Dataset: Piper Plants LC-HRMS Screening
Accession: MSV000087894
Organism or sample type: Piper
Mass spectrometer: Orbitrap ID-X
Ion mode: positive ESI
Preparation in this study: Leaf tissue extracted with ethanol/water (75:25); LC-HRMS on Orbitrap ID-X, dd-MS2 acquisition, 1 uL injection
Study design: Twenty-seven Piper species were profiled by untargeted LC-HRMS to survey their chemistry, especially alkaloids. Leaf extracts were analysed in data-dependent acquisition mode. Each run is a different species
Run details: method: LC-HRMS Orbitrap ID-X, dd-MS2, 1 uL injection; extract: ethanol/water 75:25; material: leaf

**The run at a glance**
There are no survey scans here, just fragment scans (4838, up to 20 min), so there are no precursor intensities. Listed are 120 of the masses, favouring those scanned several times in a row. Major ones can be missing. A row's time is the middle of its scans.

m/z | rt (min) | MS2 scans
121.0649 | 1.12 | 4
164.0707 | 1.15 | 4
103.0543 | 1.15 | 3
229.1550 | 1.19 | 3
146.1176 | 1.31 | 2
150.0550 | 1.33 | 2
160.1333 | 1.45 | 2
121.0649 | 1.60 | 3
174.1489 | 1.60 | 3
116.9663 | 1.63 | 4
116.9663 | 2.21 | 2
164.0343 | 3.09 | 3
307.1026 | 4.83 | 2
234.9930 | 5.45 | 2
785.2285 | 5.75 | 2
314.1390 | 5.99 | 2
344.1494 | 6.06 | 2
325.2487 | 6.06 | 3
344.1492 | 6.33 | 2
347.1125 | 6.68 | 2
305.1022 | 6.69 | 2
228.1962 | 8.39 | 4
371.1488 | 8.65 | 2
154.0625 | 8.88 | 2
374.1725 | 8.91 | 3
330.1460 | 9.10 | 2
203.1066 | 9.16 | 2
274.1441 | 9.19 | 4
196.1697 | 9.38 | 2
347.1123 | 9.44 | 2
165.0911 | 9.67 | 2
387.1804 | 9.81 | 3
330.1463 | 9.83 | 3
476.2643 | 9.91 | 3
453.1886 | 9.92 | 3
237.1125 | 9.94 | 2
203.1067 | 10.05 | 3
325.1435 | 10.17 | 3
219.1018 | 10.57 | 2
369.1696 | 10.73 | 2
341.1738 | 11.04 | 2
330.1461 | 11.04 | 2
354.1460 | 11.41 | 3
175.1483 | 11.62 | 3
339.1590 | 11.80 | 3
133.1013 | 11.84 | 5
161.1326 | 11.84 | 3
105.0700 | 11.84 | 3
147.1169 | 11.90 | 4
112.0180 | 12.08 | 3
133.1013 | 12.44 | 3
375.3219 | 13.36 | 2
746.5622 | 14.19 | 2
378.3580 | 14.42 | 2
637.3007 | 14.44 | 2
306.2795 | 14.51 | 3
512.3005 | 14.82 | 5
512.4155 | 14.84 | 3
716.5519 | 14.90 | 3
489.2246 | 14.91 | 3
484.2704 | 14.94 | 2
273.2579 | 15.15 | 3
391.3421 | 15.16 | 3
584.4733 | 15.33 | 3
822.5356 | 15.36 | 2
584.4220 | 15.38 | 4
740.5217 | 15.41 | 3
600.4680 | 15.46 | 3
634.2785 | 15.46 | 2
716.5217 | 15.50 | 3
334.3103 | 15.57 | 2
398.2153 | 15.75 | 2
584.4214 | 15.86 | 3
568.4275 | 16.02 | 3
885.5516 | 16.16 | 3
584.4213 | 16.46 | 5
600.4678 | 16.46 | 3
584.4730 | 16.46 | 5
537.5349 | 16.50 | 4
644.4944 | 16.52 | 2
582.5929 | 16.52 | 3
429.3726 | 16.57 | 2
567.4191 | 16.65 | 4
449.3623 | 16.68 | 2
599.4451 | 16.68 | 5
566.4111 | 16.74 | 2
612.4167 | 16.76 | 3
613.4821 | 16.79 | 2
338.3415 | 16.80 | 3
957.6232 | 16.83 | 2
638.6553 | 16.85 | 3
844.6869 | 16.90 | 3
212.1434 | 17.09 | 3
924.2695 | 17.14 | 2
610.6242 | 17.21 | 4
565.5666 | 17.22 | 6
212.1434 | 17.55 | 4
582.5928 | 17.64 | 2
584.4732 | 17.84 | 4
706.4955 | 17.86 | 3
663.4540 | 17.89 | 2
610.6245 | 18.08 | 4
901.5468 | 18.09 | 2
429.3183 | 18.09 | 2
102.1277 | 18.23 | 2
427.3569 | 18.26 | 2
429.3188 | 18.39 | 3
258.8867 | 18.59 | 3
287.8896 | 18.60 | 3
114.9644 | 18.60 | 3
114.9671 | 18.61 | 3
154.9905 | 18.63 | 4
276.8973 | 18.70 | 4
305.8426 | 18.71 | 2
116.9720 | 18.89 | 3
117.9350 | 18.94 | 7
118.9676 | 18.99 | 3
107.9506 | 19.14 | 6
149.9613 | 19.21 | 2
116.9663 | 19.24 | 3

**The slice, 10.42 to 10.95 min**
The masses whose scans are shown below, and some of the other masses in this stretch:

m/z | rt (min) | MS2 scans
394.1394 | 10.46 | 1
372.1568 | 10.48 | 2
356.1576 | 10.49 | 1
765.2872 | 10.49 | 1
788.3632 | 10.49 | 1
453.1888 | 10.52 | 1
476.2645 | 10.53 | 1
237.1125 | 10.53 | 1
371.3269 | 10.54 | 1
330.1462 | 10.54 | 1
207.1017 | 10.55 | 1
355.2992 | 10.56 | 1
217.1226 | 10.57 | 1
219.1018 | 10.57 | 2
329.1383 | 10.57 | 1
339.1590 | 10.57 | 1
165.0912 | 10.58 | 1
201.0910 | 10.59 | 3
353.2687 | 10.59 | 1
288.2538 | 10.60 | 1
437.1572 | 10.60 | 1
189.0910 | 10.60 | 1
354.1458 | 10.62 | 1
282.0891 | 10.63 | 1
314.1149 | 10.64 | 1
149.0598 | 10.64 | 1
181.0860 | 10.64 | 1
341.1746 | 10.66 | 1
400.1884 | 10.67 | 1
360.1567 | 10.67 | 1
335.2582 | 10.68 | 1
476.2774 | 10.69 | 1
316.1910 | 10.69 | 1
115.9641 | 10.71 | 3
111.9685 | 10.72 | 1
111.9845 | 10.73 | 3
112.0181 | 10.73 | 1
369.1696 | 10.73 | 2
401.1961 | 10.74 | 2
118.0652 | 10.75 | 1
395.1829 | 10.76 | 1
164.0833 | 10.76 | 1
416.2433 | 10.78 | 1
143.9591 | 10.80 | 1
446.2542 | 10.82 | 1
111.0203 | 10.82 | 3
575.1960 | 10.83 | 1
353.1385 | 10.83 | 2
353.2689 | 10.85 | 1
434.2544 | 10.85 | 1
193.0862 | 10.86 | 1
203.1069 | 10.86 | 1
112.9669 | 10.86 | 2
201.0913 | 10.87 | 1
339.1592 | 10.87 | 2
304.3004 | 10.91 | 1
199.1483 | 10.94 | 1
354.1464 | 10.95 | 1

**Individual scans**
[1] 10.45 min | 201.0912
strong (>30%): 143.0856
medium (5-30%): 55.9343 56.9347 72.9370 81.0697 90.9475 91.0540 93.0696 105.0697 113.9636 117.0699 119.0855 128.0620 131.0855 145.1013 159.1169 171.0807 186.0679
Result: Best ion formula, uncertain: C13H13O2+.
Assigned peaks:
- m/z 186.0679 C12H10O2+•
- m/z 171.0807 C12H11O+ (loss of CH2O)
- m/z 145.1013 C11H13+ (loss of C2O2)
- m/z 143.0856 C11H11+ (loss of C2H2O2)
- m/z 131.0855 C10H11+ (loss of C3H2O2)
- m/z 128.0620 C10H8+•
- m/z 119.0855 C9H11+ (loss of C4H2O2)
- m/z 117.0699 C9H9+ (loss of C4H4O2)
- m/z 105.0697 C8H9+ (loss of C5H4O2)
- m/z 93.0696 C7H9+
- m/z 91.0540 C7H7+
- m/z 81.0697 C6H9+

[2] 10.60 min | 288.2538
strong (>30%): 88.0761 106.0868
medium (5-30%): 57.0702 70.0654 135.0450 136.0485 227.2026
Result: Lauryl diethanolamide, C16H33NO3, [M+H]+, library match (level 2). SMILES C(CO)N(CCO)C(=O)CCCCCCCCCCC The spectrum does not place double bonds or branches. Class: Fatty Acyls.
Assigned peaks:
- m/z 106.0868 C4H12NO2+
- m/z 88.0761 C4H10NO+
- m/z 70.0654 C4H8N+
- m/z 57.0702 C4H9+

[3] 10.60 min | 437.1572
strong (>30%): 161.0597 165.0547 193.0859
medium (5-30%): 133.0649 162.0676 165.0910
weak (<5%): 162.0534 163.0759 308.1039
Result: C23H26NaO7+; most likely C23H26O7 as [M+Na]+. No structure assigned. Class: Benzene and substituted derivatives.
Structure candidates for C23H26O7 [M+Na]+, most likely first:
- C=CCc1cc(OC)c(OC(C)C(OC(C)=O)c2ccc3c(c2)OCO3)c(OC)c1 0.50
- none of these 0.50
Assigned peaks:
- m/z 193.0859 C11H13O3+
- m/z 165.0910 C10H13O2+
- m/z 165.0547 C9H9O3+
- m/z 163.0759 C10H11O2+
- m/z 162.0676 C10H10O2+•
- m/z 161.0597 C10H9O2+
- m/z 133.0649 C9H9O+

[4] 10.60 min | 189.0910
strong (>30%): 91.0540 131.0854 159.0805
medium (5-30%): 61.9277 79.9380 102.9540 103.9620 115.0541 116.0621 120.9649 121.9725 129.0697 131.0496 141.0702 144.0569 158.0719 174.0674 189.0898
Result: The ion is C12H13O2+.
Assigned peaks:
- m/z 189.0898 precursor
- m/z 174.0674 C11H10O2+•
- m/z 159.0805 C11H11O+ (loss of CH2O)
- m/z 144.0569 C10H8O+•
- m/z 141.0702 C11H9+ (loss of CH4O2)
- m/z 131.0854 C10H11+ (loss of C2H2O2)
- m/z 131.0496 C9H7O+ (loss of C3H6O)
- m/z 129.0697 C10H9+ (loss of C2H4O2)
- m/z 115.0541 C9H7+ (loss of C3H6O2)
- m/z 91.0540 C7H7+ (loss of C5H6O2)

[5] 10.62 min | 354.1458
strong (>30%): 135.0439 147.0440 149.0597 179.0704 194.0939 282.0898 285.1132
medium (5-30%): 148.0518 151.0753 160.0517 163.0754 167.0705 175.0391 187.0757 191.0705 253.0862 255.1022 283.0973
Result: Tentative formulas, best first: C16H21FN3O5+ 0.85. The first would be C16H20FN3O5 as [M+H]+. If C16H21FN3O5+: assigned product ions: 285.1132 C14H18FO5+, 283.0973 C14H16FO5+, 255.1022 C13H16FO4+, 253.0862 C13H14FO4+, 194.0939 C6H13FN3O3+, 160.0517 C5H7FN3O2+, 148.0518 C4H7FN3O2+, 135.0439 C8H7O2+.

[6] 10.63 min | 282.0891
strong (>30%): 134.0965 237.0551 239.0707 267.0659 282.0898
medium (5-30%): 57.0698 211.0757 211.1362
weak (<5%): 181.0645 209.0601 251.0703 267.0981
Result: Tentative formulas, best first: C14H17ClNO3+ 0.30. By mass alone: 134.0965 C9H12N+, 57.0698 C4H9+.

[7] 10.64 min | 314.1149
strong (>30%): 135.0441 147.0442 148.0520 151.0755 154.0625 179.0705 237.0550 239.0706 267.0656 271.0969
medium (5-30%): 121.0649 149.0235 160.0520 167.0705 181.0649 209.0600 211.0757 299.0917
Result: Tentative formulas, best first: C14H21NO5P+ 0.65. The first would be C14H20NO5P as [M+H]+. If C14H21NO5P+: fragments: 211.0757 C14H11O2+, 209.0600 C14H9O2+, 181.0649 C13H9O+, 154.0625 C4H13NO3P+, 151.0755 C9H11O2+, 147.0442 C9H7O2+, 135.0441 C8H7O2+, 121.0649 C8H9O+.

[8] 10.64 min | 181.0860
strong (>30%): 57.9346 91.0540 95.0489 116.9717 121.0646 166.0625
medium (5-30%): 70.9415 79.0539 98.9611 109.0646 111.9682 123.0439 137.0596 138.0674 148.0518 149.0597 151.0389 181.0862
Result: The ion is C10H13O3+.
Assigned peaks:
- m/z 181.0862 precursor
- m/z 166.0625 C9H10O3+•
- m/z 151.0389 C8H7O3+ (loss of C2H6)
- m/z 149.0597 C9H9O2+ (loss of CH4O)
- m/z 148.0518 C9H8O2+•
- m/z 138.0674 C8H10O2+•
- m/z 137.0596 C8H9O2+ (loss of C2H4O)
- m/z 123.0439 C7H7O2+ (loss of C3H6O)
- m/z 121.0646 C8H9O+ (loss of C2H4O2)
- m/z 109.0646 C7H9O+ (loss of C3H4O2)
- m/z 95.0489 C6H7O+ (loss of C4H6O2)
- m/z 91.0540 C7H7+ (loss of C3H6O3)
- m/z 79.0539 C6H7+

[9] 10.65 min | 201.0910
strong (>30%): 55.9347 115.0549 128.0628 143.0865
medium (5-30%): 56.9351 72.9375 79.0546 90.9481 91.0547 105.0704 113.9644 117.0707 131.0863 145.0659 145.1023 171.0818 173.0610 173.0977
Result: The ion is C13H13O2+. This scan alone may not settle the call.

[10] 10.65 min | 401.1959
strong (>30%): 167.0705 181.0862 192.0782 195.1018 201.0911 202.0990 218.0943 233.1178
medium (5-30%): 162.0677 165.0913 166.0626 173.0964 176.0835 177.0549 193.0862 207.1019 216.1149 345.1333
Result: C23H29O6+; most likely C23H28O6 as [M+H]+. No structure assigned.
Assigned peaks:
- m/z 345.1333 C19H21O6+ (loss of C4H8)
- m/z 233.1178 C14H17O3+
- m/z 218.0943 C13H14O3+•
- m/z 216.1149 C14H16O2+•
- m/z 207.1019 C12H15O3+
- m/z 202.0990 C13H14O2+•
- m/z 201.0911 C13H13O2+
- m/z 195.1018 C11H15O3+
- m/z 193.0862 C11H13O3+
- m/z 192.0782 C11H12O3+•
- m/z 181.0862 C10H13O3+
- m/z 177.0549 C10H9O3+
- m/z 176.0835 C11H12O2+•
- m/z 173.0964 C12H13O+
- m/z 167.0705 C9H11O3+
- m/z 166.0626 C9H10O3+•
- m/z 165.0913 C10H13O2+
- m/z 162.0677 C10H10O2+•

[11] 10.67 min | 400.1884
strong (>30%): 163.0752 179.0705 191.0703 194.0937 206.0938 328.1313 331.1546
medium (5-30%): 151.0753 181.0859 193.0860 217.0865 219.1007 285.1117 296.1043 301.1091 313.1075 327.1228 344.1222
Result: By mass alone: 151.0753 C9H11O2+.

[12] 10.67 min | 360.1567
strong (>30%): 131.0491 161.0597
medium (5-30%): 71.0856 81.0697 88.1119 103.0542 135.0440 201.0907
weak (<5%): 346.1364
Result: By mass alone: 103.0542 C8H7+, 88.1119 C5H14N+, 81.0697 C6H9+, 71.0856 C5H11+.

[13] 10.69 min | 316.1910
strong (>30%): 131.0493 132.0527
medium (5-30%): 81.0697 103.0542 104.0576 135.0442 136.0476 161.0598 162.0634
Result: Best ion formula, uncertain: C19H26NO3+.
Assigned peaks:
- m/z 161.0598 C10H9O2+
- m/z 135.0442 C8H7O2+
- m/z 131.0493 C9H7O+
- m/z 103.0542 C8H7+
- m/z 81.0697 C6H9+

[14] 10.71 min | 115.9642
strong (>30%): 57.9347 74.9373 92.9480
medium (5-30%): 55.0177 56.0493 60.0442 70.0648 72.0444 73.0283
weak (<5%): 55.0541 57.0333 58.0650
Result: Likely nickel adduct ion: NiC2H4NO+.

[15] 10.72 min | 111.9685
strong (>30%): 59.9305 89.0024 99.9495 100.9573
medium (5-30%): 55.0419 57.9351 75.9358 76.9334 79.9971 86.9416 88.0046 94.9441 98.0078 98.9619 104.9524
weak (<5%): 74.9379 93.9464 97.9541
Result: Reads as inorganic or metal-containing ion.

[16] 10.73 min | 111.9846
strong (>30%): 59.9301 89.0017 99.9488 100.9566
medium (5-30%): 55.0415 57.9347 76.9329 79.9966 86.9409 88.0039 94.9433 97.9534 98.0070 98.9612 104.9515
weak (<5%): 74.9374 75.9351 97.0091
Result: Reads as inorganic or metal-containing ion.

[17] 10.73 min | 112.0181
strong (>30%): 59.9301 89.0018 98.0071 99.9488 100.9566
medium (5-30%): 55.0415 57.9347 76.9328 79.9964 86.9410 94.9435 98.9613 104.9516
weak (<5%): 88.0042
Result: Reads as inorganic or metal-containing ion.

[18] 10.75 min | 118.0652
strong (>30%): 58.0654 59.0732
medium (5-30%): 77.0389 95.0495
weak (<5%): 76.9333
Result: The ion is C8H8N+.

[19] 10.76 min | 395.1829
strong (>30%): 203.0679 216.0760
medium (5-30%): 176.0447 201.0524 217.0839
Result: Tentatively C=CCc1cc(OC)c(OC(C)Cc2ccc(OC)c(OC)c2)c(OC)c1 (C22H28O5, [M+Na]+).
Structure candidates for C22H28O5 [M+Na]+, most likely first:
- C=CCc1cc(OC)c(OC(C)Cc2ccc(OC)c(OC)c2)c(OC)c1 0.55
- none of these 0.45
Assigned peaks:
- m/z 217.0839 C11H14NaO3+
- m/z 216.0760 C11H13NaO3+•
- m/z 203.0679 C10H12NaO3+
- m/z 201.0524 C10H10NaO3+
- m/z 176.0447 C8H9NaO3+•

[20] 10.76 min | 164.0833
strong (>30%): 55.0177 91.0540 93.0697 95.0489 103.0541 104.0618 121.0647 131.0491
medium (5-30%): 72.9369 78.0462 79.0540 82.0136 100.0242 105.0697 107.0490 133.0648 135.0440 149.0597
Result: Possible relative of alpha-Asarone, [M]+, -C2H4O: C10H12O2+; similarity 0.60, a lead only. Losses from the precursor: C2H4O2 to 104.0618. By mass alone: 121.0647 C8H9O+, 107.0490 C7H7O+, 105.0697 C8H9+, 103.0541 C8H7+, 95.0489 C6H7O+, 93.0697 C7H9+, 91.0540 C7H7+, 79.0540 C6H7+, 55.0177 C3H3O+. Often a marker: 91.0540 (benzyl or tropylium); isomers are possible.

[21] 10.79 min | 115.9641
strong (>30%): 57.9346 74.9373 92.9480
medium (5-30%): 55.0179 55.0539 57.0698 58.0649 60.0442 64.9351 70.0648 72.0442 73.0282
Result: Likely nickel adduct ion: NiC2H4NO+.

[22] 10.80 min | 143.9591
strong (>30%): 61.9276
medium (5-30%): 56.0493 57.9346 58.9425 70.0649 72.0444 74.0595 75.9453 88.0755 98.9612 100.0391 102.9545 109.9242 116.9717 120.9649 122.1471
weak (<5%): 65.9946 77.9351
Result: Reads as inorganic or metal-containing ion.

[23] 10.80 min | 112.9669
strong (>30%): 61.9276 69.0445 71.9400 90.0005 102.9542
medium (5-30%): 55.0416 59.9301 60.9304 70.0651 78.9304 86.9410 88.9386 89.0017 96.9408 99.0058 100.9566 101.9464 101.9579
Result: Reads as inorganic or metal-containing ion.

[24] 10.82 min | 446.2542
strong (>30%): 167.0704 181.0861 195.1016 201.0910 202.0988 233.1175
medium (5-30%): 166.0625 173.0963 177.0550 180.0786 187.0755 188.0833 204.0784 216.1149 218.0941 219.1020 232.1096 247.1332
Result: Best ion formula, uncertain: C25H36NO6+.
Assigned peaks:
- m/z 247.1332 C15H19O3+
- m/z 233.1175 C14H17O3+
- m/z 219.1020 C13H15O3+
- m/z 218.0941 C13H14O3+•
- m/z 216.1149 C14H16O2+•
- m/z 204.0784 C12H12O3+•
- m/z 202.0988 C13H14O2+•
- m/z 201.0910 C13H13O2+
- m/z 195.1016 C11H15O3+
- m/z 188.0833 C12H12O2+•
- m/z 187.0755 C12H11O2+
- m/z 181.0861 C10H13O3+
- m/z 177.0550 C10H9O3+
- m/z 173.0963 C12H13O+
- m/z 167.0704 C9H11O3+
- m/z 166.0625 C9H10O3+•

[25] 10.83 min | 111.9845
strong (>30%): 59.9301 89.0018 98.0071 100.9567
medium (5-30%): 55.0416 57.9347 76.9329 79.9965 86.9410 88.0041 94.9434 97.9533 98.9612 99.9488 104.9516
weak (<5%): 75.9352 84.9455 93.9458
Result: Reads as inorganic or metal-containing ion.

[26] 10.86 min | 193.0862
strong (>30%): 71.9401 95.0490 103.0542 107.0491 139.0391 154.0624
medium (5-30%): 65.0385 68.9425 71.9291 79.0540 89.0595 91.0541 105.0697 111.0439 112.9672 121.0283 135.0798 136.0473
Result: C11H13O3+; most likely C11H12O3 as [M+H]+. No structure assigned.
Structure candidates for C11H12O3 [M+H]+, most likely first:
- 2,6-dimethoxy-4-prop-2-ynylphenol, C#CCc1cc(OC)c(O)c(OC)c1 0.08
- 1,3-dimethoxy-2-prop-2-ynoxybenzene, C#CCOc1c(OC)cccc1OC 0.04
- none of these 0.88
Assigned peaks:
- m/z 154.0624 C8H10O3+•
- m/z 139.0391 C7H7O3+ (loss of C4H6)
- m/z 135.0798 C9H11O+ (loss of C2H2O2)
- m/z 121.0283 C7H5O2+ (loss of C4H8O)
- m/z 111.0439 C6H7O2+ (loss of C5H6O)
- m/z 107.0491 C7H7O+ (loss of C4H6O2)
- m/z 105.0697 C8H9+ (loss of C3H4O3)
- m/z 103.0542 C8H7+ (loss of C3H6O3)
- m/z 95.0490 C6H7O+ (loss of C5H6O2)
- m/z 91.0541 C7H7+
- m/z 79.0540 C6H7+
- m/z 65.0385 C5H5+

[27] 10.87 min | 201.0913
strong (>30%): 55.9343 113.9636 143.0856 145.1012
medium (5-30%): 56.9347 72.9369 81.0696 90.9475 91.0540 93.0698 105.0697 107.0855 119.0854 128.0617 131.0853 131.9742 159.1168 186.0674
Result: Best ion formula, uncertain: C13H13O2+.
Assigned peaks:
- m/z 186.0674 C12H10O2+•
- m/z 145.1012 C11H13+ (loss of C2O2)
- m/z 143.0856 C11H11+ (loss of C2H2O2)
- m/z 131.0853 C10H11+ (loss of C3H2O2)
- m/z 128.0617 C10H8+•
- m/z 119.0854 C9H11+ (loss of C4H2O2)
- m/z 105.0697 C8H9+ (loss of C5H4O2)
- m/z 93.0698 C7H9+
- m/z 91.0540 C7H7+
- m/z 81.0696 C6H9+

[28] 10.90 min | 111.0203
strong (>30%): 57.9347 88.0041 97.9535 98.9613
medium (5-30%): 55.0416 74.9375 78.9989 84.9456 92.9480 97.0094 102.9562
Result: Reads as inorganic or metal-containing ion.

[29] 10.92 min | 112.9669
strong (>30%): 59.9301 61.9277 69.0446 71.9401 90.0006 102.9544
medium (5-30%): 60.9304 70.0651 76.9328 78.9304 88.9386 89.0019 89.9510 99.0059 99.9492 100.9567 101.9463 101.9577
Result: Reads as inorganic or metal-containing ion.

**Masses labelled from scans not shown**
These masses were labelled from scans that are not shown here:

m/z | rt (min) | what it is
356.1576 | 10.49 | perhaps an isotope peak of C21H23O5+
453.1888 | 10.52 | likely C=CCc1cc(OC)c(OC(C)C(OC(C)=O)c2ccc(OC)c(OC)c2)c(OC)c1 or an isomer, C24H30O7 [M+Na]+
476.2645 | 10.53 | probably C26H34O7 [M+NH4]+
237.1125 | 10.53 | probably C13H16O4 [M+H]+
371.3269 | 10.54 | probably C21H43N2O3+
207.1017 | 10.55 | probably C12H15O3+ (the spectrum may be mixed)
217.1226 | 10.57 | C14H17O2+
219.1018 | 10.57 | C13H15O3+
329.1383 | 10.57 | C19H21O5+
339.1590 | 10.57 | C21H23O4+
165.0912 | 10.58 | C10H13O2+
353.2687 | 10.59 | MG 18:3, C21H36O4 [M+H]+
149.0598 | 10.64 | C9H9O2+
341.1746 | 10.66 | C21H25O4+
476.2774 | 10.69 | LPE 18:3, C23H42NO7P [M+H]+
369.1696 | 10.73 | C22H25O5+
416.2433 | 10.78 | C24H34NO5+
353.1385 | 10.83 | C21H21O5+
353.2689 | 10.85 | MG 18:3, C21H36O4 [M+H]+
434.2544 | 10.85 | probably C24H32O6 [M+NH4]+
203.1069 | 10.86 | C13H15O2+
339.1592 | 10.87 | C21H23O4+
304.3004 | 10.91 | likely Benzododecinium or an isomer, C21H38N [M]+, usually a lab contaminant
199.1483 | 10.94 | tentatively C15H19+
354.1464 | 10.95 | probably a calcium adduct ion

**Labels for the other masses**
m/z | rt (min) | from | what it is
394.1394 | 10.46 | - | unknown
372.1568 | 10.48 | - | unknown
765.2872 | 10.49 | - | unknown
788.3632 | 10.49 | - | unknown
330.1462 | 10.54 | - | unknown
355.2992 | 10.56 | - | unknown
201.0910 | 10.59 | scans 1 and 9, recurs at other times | tentatively C13H13O2+ (perhaps background, or a peak's tail)
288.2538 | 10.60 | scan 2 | putatively Lauryl diethanolamide or an isomer, C16H33NO3 [M+H]+, usually a lab contaminant
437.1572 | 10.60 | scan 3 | probably C23H26O7 [M+Na]+
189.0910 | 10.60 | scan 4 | C12H13O2+
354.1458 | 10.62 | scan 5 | unknown
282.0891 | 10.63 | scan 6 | unknown
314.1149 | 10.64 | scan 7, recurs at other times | unknown (perhaps background, or a peak's tail)
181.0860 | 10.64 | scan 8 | C10H13O3+
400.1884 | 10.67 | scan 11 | unknown
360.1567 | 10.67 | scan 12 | unknown
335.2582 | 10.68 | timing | probably [M+H-H2O]+ of the molecule that gives 353.2687 (MG 18:3)
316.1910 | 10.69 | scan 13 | tentatively C19H26NO3+
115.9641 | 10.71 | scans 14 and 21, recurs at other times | probably a nickel adduct ion (perhaps background, or a peak's tail)
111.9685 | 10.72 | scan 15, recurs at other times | probably an inorganic or metal-containing ion (perhaps background, or a peak's tail)
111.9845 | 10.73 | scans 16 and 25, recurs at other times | probably an inorganic or metal-containing ion (perhaps background, or a peak's tail)
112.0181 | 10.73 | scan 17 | probably an inorganic or metal-containing ion
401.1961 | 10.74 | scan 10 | probably C23H28O6 [M+H]+
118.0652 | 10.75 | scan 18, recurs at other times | probably C8H8N+ (perhaps background, or a peak's tail)
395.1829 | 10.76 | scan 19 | tentatively C=CCc1cc(OC)c(OC(C)Cc2ccc(OC)c(OC)c2)c(OC)c1, C22H28O5 [M+Na]+
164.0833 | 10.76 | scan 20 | unknown
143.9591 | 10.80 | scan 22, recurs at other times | probably an inorganic or metal-containing ion (perhaps background, or a peak's tail)
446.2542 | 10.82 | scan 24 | tentatively C25H36NO6+
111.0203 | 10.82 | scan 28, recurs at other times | probably an inorganic or metal-containing ion (perhaps background, or a peak's tail)
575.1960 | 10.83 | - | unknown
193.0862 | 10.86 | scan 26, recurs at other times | probably C11H12O3 [M+H]+ (perhaps background, or a peak's tail)
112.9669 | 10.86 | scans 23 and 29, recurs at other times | probably an inorganic or metal-containing ion (perhaps background, or a peak's tail)
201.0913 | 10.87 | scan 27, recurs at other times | tentatively C13H13O2+ (perhaps background, or a peak's tail)

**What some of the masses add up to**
- At 10.59 min, 2 masses probably come from one molecule, MG 18:3 (C21H36O4): 353.2687 [M+H]+ and 335.2582 [M+H-H2O]+.